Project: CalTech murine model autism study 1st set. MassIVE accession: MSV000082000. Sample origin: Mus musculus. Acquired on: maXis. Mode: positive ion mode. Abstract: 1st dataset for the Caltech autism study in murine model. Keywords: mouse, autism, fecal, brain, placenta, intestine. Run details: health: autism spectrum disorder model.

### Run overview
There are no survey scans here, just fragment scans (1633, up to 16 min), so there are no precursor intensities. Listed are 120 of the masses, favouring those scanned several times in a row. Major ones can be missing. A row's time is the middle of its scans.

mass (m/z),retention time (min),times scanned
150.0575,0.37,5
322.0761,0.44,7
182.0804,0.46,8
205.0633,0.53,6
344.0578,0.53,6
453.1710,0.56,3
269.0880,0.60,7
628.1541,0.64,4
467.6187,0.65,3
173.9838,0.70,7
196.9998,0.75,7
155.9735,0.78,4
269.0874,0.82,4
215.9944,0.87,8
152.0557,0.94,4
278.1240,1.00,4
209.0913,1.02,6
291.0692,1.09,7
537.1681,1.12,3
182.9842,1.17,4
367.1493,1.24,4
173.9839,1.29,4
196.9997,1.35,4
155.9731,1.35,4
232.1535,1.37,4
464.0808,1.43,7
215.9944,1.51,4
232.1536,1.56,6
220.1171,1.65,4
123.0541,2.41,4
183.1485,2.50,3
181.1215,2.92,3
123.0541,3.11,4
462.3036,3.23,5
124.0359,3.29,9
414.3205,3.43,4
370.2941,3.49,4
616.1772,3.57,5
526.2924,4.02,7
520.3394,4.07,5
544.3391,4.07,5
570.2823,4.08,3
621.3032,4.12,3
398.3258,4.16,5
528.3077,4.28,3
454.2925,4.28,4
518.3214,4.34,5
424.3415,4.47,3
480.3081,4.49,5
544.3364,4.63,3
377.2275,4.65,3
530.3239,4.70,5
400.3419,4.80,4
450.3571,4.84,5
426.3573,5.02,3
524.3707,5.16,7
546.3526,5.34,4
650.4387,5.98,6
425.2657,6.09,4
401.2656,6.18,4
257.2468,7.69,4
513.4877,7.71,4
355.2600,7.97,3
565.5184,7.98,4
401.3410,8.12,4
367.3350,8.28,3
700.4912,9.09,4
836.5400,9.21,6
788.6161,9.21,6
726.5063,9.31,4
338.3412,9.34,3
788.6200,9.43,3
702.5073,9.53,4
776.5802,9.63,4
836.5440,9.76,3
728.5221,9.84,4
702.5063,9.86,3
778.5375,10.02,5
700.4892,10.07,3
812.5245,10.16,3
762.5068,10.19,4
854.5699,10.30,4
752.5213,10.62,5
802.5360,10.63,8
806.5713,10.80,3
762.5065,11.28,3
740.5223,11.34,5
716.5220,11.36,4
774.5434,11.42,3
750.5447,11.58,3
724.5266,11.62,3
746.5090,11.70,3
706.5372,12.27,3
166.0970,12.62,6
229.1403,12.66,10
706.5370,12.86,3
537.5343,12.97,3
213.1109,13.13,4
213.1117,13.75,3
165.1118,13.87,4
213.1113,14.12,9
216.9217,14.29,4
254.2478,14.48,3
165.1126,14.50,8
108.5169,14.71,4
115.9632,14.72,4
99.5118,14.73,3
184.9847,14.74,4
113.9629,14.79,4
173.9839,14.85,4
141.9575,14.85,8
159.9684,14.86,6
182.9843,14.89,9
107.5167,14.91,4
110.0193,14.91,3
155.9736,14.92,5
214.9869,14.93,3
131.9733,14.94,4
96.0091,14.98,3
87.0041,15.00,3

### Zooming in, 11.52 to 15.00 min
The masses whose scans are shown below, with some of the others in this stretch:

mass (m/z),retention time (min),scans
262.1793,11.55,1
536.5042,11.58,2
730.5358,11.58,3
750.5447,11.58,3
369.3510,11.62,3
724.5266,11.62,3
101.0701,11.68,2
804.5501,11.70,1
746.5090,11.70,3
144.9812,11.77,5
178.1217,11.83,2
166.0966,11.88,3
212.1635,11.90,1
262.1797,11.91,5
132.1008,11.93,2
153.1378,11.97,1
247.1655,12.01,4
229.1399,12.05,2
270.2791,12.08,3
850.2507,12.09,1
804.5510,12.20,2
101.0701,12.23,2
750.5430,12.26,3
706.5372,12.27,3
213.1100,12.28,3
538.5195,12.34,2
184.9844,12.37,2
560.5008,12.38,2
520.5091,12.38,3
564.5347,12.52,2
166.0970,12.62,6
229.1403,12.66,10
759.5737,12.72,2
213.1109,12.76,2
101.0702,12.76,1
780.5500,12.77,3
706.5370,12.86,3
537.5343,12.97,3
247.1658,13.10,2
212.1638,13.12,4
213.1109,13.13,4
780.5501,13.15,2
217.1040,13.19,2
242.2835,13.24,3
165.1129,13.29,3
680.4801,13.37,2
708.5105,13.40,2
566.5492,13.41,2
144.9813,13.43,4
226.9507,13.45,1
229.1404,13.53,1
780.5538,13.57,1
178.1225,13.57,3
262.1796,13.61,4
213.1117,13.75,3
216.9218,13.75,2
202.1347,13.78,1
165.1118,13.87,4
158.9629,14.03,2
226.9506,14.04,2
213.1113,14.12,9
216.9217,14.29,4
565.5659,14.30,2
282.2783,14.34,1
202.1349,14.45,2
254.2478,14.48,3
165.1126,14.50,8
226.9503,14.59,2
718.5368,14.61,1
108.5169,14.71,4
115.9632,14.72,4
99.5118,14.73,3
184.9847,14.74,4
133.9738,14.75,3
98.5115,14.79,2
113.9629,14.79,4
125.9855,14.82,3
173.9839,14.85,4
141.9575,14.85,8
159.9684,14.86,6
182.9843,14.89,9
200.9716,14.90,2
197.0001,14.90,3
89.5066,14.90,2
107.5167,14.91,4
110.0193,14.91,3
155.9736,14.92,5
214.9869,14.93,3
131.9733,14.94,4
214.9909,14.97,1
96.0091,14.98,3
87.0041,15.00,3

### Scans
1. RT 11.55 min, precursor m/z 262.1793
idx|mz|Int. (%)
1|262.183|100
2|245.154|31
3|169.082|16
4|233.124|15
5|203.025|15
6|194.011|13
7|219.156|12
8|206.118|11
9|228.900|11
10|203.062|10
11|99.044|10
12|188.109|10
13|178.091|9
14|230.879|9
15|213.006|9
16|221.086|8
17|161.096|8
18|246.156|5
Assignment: Neutral losses: C4H8 to 206.118. Fragments with one fitting formula: 99.044 C5H7O2+. Formula: undetermined. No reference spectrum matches.

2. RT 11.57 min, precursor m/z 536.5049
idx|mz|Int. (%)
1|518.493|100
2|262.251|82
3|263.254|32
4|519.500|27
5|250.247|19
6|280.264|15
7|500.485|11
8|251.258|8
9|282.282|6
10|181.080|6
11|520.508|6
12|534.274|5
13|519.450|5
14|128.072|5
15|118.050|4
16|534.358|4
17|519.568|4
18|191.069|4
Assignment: Likely formula C34H65NO3 ([M+H]+, ion C34H66NO3+). Confidence 0.96. Likely class: Sphingolipids.
Fragment ions:
  m/z 118.050 C4H8NO3+
  m/z 262.251 C18H32N+
  m/z 280.264 C18H34NO+
  m/z 518.493 C34H64NO2+

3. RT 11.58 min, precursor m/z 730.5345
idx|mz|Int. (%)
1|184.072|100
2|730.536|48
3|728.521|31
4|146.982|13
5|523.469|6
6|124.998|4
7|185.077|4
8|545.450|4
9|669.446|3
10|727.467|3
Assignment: Likely formula C40H76NO8P ([M+H]+, ion C40H77NO8P+). Confidence 0.95. Likely class: Glycerophospholipids.
Fragment ions:
  m/z 184.072 C5H15NO4P+
  m/z 523.469 C33H63O4+
  m/z 730.536 C40H77NO8P+ (precursor)

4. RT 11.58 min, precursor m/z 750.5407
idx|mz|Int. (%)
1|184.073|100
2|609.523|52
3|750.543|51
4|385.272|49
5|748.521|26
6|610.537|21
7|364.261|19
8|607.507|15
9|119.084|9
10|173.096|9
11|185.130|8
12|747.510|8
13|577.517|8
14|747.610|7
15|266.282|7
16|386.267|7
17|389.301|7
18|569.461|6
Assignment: Best ion formula, uncertain: C43H77NO7P+. Confidence 0.83. Likely class: Glycerophospholipids.
Fragment ions:
  m/z 119.084 C9H11+
  m/z 173.096 C12H13O+
  m/z 184.073 C5H15NO4P+
  m/z 185.130 C14H17+
  m/z 266.282 C18H36N+
  m/z 385.272 C25H37O3+
  m/z 389.301 C25H41O3+
  m/z 577.517 C37H69O4+
  m/z 609.523 C41H69O3+
  m/z 750.543 C43H77NO7P+ (precursor)

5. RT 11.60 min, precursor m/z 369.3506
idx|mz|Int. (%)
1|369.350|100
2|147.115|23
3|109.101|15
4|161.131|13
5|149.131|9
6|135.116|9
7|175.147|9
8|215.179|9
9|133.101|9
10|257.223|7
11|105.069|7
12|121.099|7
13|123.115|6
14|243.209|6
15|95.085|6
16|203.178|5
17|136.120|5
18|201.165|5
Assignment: Ion formula C27H45+; adduct and structure open. Confidence 1.00. Likely class: Steroids and steroid derivatives.
Fragment ions:
  m/z 95.085 C7H11+
  m/z 105.069 C8H9+
  m/z 109.101 C8H13+
  m/z 133.101 C10H13+
  m/z 135.116 C10H15+
  m/z 149.131 C11H17+
  m/z 161.131 C12H17+
  m/z 175.147 C13H19+
  m/z 203.178 C15H23+
  m/z 215.179 C16H23+
  m/z 243.209 C18H27+
  m/z 257.223 C19H29+
  m/z 369.350 C27H45+ (precursor)

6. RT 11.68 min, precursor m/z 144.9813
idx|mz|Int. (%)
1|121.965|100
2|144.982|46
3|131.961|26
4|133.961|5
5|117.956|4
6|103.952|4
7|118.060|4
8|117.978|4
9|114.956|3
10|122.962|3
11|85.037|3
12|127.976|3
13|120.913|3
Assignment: Reads as inorganic or metal-containing ion. Confidence 0.80.

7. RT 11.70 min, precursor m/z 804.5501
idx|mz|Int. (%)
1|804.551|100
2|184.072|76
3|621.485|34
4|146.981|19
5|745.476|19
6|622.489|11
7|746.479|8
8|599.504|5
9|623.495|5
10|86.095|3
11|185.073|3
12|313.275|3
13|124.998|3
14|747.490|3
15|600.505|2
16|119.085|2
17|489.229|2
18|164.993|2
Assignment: Ion formula C44H80NNaO8P+; adduct and structure open. Confidence 0.98. Likely class: Glycerophospholipids.
Fragment ions:
  m/z 86.095 C5H12N+
  m/z 146.981 C2H5NaO4P+
  m/z 745.476 C41H71NaO8P+
  m/z 804.551 C44H80NNaO8P+ (precursor)

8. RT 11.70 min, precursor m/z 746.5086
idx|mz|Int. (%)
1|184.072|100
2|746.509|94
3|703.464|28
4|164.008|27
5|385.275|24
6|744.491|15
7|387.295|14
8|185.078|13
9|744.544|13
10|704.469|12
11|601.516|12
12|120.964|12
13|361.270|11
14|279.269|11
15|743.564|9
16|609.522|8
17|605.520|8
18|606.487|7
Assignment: Ion formula C41H74NNaO7P+; adduct and structure open. Confidence 0.92. Likely class: Glycerophospholipids. Another ion of the same compound would help confirm this.
Fragment ions:
  m/z 164.008 C2H8NNaO4P+
  m/z 606.487 C40H64NO3+
  m/z 703.464 C39H69NaO7P+
  m/z 746.509 C41H74NNaO7P+ (precursor)

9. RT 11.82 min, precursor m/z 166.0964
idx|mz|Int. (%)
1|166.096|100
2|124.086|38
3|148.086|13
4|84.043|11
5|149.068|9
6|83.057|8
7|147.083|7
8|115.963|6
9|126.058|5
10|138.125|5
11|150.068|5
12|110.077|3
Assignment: Best ion formula, uncertain: C8H12N3O+. This scan alone may not settle the call. Confidence 0.73.
Fragment ions:
  m/z 84.043 C4H6NO+
  m/z 124.086 C6H10N3+
  m/z 148.086 C8H10N3+
  m/z 166.096 C8H12N3O+ (precursor)

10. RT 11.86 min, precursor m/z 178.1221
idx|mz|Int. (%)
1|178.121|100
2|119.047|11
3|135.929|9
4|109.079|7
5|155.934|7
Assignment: Ion formula C11H16NO+; adduct and structure open. This scan alone may not settle the call.

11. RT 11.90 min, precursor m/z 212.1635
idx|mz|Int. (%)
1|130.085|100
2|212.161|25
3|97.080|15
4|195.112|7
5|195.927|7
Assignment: Likely formula C12H21NO2 ([M+H]+, ion C12H22NO2+). Confidence 0.90.
Fragment ions:
  m/z 130.085 C6H12NO2+
  m/z 212.161 C12H22NO2+ (precursor)

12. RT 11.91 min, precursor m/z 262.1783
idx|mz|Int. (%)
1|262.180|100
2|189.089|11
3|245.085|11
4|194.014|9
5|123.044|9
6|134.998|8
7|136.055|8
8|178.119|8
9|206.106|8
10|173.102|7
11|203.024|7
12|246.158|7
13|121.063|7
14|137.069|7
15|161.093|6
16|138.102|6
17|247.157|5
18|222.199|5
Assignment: Best ion formula, uncertain: C16H24NO2+. This scan alone may not settle the call.

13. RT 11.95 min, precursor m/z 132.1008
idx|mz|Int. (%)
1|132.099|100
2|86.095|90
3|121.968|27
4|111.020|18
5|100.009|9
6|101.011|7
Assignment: Neutral losses: CH2O2 to 86.095. Fragments with one fitting formula: 86.095 C5H12N+. Formula: undetermined. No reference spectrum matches.

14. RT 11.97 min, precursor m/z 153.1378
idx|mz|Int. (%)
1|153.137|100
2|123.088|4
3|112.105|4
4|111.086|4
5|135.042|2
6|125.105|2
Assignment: Best ion formula, uncertain: C9H17N2+.

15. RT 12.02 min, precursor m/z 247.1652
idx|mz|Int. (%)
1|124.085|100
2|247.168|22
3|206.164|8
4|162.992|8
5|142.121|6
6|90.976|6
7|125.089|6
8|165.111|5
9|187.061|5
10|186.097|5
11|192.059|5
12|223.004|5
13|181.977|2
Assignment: Best ion formula, uncertain: C12H19N6+. This scan alone may not settle the call. Some main peaks are unassigned, so the spectrum may be mixed.

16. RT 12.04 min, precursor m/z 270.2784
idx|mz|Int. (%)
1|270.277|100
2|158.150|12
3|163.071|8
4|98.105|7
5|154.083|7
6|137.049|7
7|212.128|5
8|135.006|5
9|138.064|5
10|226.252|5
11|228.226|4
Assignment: Best ion formula, uncertain: C17H36NO+.

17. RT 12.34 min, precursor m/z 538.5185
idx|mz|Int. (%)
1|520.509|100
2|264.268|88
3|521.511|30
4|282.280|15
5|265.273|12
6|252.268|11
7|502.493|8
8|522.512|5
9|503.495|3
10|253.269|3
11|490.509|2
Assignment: [M+H]+ of Cer 18:1;O2/16:0, C34H67NO3 (rule-based lipid annotation).
Fragment ions:
  m/z 252.268 C17H34N+
  m/z 264.268 C18H34N+
  m/z 502.493 C34H64NO+
  m/z 520.509 C34H66NO2+

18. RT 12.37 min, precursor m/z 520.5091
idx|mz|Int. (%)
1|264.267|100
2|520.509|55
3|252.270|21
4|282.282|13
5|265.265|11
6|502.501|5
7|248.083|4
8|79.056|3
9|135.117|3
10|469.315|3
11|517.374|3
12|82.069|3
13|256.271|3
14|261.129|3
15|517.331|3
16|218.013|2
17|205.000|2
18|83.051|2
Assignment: Appears at about the same time as scan 17, and the two masses fit one molecule, C34H67NO3, as [M+H]+ there and [M+H-H2O]+ here. That would make the ion C34H66NO2+.
Fragment ions:
  m/z 264.267 C18H34N+
  m/z 520.509 C34H66NO2+ (precursor)

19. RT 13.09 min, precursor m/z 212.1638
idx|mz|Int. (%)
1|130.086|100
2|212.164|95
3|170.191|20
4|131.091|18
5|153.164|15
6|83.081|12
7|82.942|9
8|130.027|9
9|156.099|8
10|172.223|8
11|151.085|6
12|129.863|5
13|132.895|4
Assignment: Ion formula C12H22NO2+; adduct and structure open. This scan alone may not settle the call. Confidence 0.97.
Fragment ions:
  m/z 130.086 C6H12NO2+
  m/z 153.164 C11H21+
  m/z 212.164 C12H22NO2+ (precursor)
Chance of each structure for C12H21NO2 [M+H]+:
  22% 1-cyclohexylpiperidine-2-carboxylic acid, O=C(O)C1CCCCN1C1CCCCC1
  18% 1-(cyclohexylamino)cyclopentane-1-carboxylic acid, O=C(O)C1(NC2CCCCC2)CCCC1
  4% cyclohexyl piperidine-2-carboxylate, O=C(OC1CCCCC1)C1CCCCN1
  56% something else

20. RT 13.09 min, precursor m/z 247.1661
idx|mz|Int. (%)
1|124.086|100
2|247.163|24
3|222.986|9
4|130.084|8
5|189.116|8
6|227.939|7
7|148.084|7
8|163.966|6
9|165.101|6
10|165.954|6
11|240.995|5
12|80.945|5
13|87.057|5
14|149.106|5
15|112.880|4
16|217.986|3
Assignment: Best ion formula, uncertain: C12H19N6+. This scan alone may not settle the call. Confidence 0.90.
Fragment ions:
  m/z 124.086 C6H10N3+
  m/z 149.106 C9H13N2+
  m/z 247.163 C12H19N6+ (precursor)

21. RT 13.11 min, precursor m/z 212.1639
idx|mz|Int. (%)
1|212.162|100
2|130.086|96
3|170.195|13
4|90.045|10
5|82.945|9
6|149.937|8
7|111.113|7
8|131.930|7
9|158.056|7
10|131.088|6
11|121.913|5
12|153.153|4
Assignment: Likely formula C12H21NO2 ([M+H]+, ion C12H22NO2+). This scan alone may not settle the call. Confidence 0.81.
Fragment ions:
  m/z 90.045 C7H6+•
  m/z 130.086 C6H12NO2+
  m/z 212.162 C12H22NO2+ (precursor)
Chance of each structure for C12H21NO2 [M+H]+:
  13% 1-(cyclohexylamino)cyclopentane-1-carboxylic acid, O=C(O)C1(NC2CCCCC2)CCCC1
  4% cyclohexyl piperidine-2-carboxylate, O=C(OC1CCCCC1)C1CCCCN1
  3% cyclohexyl piperidine-1-carboxylate, O=C(OC1CCCCC1)N1CCCCC1
  80% something else

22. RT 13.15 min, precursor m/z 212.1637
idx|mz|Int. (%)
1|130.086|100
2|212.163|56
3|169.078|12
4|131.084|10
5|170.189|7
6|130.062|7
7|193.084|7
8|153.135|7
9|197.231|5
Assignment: Likely formula C12H21NO2 ([M+H]+, ion C12H22NO2+). Confidence 0.85.
Fragment ions:
  m/z 130.086 C6H12NO2+
  m/z 131.084 C10H11+
  m/z 212.163 C12H22NO2+ (precursor)
Chance of each structure for C12H21NO2 [M+H]+:
  15% 1-(cyclohexylamino)cyclopentane-1-carboxylic acid, O=C(O)C1(NC2CCCCC2)CCCC1
  4% cyclohexyl piperidine-2-carboxylate, O=C(OC1CCCCC1)C1CCCCN1
  4% cyclohexyl piperidine-1-carboxylate, O=C(OC1CCCCC1)N1CCCCC1
  77% something else

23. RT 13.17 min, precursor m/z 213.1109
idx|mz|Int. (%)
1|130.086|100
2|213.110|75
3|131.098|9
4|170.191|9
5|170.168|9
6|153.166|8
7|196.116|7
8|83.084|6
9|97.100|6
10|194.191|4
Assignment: Fragments with one fitting formula: 97.100 C7H13+, 83.084 C6H11+. Formula: undetermined. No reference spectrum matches.

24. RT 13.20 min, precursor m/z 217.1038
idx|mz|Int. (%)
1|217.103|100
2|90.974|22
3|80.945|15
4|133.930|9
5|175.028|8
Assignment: Reads as inorganic or metal-containing ion. This scan alone may not settle the call. Confidence 0.73.

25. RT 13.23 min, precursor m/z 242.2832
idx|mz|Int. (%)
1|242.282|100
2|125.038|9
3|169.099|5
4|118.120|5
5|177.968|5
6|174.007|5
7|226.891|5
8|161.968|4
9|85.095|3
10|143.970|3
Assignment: Ion formula C16H36N+; adduct and structure open.

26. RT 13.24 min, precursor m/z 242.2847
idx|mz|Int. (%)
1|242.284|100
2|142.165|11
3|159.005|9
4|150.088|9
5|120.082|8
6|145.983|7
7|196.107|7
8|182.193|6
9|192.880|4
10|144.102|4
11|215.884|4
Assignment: Best ion formula, uncertain: C16H36N+. This scan alone may not settle the call.

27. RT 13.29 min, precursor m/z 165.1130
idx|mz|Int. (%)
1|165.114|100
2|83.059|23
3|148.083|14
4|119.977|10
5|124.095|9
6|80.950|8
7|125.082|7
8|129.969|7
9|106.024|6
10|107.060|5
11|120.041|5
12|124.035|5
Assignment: Best ion formula, uncertain: C8H13N4+.

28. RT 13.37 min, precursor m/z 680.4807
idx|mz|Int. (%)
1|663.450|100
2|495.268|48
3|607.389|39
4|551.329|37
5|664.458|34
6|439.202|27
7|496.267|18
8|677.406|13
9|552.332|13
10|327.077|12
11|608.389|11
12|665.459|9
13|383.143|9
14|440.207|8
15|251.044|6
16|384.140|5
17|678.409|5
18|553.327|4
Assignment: [M+NH4]+ of C42H63O4P; probably Tris(2,4-di-tert-butylphenyl)phosphate, CC(C)(C)c1ccc(OP(=O)(Oc2ccc(C(C)(C)C)cc2C(C)(C)C)Oc2ccc(C(C)(C)C)cc2C(C)(C)C)c(C(C)(C)C)c1 or a near isomer. Confidence 0.83. Likely class: Organic phosphoric acids and derivatives.
Fragment ions:
  m/z 251.044 C12H12O4P+
  m/z 439.202 C26H32O4P+
  m/z 607.389 C38H56O4P+
  m/z 663.450 C42H64O4P+
  m/z 664.458 C42H65O4P+•
Chance of each structure for C42H63O4P [M+NH4]+:
  40% Tris(2,4-di-tert-butylphenyl)phosphate, CC(C)(C)c1ccc(OP(=O)(Oc2ccc(C(C)(C)C)cc2C(C)(C)C)Oc2ccc(C(C)(C)C)cc2C(C)(C)C)c(C(C)(C)C)c1
  60% something else

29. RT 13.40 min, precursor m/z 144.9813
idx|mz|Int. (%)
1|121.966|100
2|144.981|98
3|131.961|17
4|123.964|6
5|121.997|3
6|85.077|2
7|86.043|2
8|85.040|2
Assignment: Reads as inorganic or metal-containing ion. Confidence 0.80.

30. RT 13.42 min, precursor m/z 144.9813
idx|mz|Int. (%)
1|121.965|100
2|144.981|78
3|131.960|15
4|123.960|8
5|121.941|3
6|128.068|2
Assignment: Reads as inorganic or metal-containing ion. Confidence 0.80.

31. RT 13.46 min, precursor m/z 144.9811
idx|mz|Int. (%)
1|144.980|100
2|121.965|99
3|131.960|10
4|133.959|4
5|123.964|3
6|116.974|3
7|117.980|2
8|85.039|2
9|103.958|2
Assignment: Reads as inorganic or metal-containing ion. Confidence 0.80.

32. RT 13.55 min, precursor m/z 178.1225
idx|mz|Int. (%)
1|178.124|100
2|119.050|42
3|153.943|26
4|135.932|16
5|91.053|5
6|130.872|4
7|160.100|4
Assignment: Neutral losses: C3H9N to 119.050. Fragments with one fitting formula: 91.053 C7H7+. Formula: undetermined. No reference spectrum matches.

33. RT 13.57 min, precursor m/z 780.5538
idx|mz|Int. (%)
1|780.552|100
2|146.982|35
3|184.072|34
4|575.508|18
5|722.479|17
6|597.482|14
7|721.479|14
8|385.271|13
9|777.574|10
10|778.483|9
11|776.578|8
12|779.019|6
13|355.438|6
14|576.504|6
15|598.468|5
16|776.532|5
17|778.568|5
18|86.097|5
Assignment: Best ion formula, uncertain: C44H79NO8P+.

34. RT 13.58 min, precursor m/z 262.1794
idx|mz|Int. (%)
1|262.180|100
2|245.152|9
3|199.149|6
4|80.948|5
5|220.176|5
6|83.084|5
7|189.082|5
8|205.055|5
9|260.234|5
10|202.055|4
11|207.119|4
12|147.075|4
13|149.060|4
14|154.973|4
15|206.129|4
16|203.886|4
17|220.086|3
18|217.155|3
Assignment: Ion formula C16H24NO2+; adduct and structure open.

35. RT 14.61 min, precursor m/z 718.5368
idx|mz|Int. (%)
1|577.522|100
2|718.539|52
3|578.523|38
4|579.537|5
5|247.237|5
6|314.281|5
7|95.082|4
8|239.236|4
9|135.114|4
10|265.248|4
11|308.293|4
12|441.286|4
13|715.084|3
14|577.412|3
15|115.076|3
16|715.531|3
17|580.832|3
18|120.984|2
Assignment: Ion formula C39H77NO8P+; adduct and structure open. This scan alone may not settle the call.

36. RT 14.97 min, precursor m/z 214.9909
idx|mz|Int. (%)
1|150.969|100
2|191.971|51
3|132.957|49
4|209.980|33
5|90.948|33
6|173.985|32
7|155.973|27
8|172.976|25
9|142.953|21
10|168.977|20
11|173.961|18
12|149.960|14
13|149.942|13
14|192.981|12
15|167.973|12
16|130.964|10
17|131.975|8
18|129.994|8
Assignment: Reads as inorganic or metal-containing ion. Confidence 0.80.

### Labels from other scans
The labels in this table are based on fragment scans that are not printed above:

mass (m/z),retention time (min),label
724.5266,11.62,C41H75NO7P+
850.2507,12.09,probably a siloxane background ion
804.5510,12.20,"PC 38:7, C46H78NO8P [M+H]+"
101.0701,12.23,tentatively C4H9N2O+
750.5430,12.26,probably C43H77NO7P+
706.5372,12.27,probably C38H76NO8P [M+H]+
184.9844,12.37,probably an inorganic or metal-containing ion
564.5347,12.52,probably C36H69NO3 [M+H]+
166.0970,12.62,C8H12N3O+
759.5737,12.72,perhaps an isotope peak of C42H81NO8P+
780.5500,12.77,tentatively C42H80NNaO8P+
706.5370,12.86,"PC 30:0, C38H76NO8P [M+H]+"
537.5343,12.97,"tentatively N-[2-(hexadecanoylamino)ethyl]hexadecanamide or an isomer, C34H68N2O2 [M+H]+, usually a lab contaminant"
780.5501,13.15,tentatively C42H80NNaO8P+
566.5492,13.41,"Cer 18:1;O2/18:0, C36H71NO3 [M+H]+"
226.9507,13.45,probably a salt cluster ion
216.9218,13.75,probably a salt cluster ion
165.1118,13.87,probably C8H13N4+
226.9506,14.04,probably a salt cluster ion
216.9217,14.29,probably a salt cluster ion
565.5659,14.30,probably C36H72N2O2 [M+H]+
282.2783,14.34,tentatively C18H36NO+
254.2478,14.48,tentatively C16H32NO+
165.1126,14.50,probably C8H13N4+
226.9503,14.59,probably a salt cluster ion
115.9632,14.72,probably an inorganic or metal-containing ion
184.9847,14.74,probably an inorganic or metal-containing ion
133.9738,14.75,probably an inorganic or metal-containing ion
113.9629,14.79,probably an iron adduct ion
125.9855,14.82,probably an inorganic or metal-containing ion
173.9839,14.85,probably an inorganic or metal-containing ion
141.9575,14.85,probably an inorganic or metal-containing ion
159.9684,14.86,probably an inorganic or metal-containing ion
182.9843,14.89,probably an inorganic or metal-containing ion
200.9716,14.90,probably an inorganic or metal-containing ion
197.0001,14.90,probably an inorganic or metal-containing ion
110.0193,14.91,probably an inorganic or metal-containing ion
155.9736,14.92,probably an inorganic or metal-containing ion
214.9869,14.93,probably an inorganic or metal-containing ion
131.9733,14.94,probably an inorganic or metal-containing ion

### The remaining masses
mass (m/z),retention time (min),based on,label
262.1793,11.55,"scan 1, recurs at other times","unassigned (perhaps background, or a peak's tail)"
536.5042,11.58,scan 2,probably C34H65NO3 [M+H]+
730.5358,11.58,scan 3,probably C40H76NO8P [M+H]+
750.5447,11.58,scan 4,tentatively C43H77NO7P+
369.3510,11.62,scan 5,C27H45+
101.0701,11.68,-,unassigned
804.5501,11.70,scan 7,C44H80NNaO8P+
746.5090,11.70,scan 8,probably C41H74NNaO7P+
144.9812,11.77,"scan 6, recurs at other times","probably an inorganic or metal-containing ion (perhaps background, or a peak's tail)"
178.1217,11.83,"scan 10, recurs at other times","probably C11H16NO+ (perhaps background, or a peak's tail)"
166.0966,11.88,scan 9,tentatively C8H12N3O+
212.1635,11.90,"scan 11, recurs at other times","probably C12H21NO2 [M+H]+ (perhaps background, or a peak's tail)"
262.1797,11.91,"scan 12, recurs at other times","tentatively C16H24NO2+ (perhaps background, or a peak's tail)"
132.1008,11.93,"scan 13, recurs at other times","unassigned (perhaps background, or a peak's tail)"
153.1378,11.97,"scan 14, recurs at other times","tentatively C9H17N2+ (perhaps background, or a peak's tail)"
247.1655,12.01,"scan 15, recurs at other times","tentatively C12H19N6+ (the spectrum may be mixed) (perhaps background, or a peak's tail)"
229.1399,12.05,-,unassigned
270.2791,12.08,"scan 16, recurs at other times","tentatively C17H36NO+ (perhaps background, or a peak's tail)"
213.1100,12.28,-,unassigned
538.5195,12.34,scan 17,"Cer 18:1;O2/16:0, C34H67NO3 [M+H]+"
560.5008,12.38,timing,probably [M+Na]+ of the molecule that gives 538.5195 (Cer 18:1;O2/16:0)
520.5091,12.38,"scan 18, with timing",probably [M+H-H2O]+ of the molecule that gives 538.5195 (Cer 18:1;O2/16:0)
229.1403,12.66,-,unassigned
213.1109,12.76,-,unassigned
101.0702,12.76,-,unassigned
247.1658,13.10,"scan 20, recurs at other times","tentatively C12H19N6+ (perhaps background, or a peak's tail)"
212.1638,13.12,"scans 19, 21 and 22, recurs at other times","probably C12H21NO2 [M+H]+ (perhaps background, or a peak's tail)"
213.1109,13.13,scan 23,unassigned
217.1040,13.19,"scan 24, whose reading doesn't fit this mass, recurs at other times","unassigned (perhaps background, or a peak's tail)"
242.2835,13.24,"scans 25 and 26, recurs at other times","probably C16H36N+ (perhaps background, or a peak's tail)"
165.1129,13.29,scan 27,tentatively C8H13N4+
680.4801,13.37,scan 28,"likely Tris(2,4-di-tert-butylphenyl)phosphate or an isomer, C42H63O4P [M+NH4]+, usually a lab contaminant"
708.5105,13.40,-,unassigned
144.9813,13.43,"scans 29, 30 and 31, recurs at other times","probably an inorganic or metal-containing ion (perhaps background, or a peak's tail)"
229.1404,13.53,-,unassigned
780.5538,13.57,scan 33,tentatively C44H79NO8P+
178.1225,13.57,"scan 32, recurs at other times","unassigned (perhaps background, or a peak's tail)"
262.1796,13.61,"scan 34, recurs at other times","probably C16H24NO2+ (perhaps background, or a peak's tail)"
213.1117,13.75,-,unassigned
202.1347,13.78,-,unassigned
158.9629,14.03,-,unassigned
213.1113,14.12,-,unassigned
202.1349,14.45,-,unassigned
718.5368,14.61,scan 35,probably C39H77NO8P+
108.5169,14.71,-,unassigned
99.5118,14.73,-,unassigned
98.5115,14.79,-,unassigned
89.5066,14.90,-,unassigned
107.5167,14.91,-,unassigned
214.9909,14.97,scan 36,probably an inorganic or metal-containing ion
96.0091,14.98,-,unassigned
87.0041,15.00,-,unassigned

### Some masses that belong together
- At 12.34 min, 3 masses probably come from one molecule, Cer 18:1;O2/16:0 (C34H67NO3): 538.5195 [M+H]+, 560.5008 [M+Na]+ and 520.5091 [M+H-H2O]+.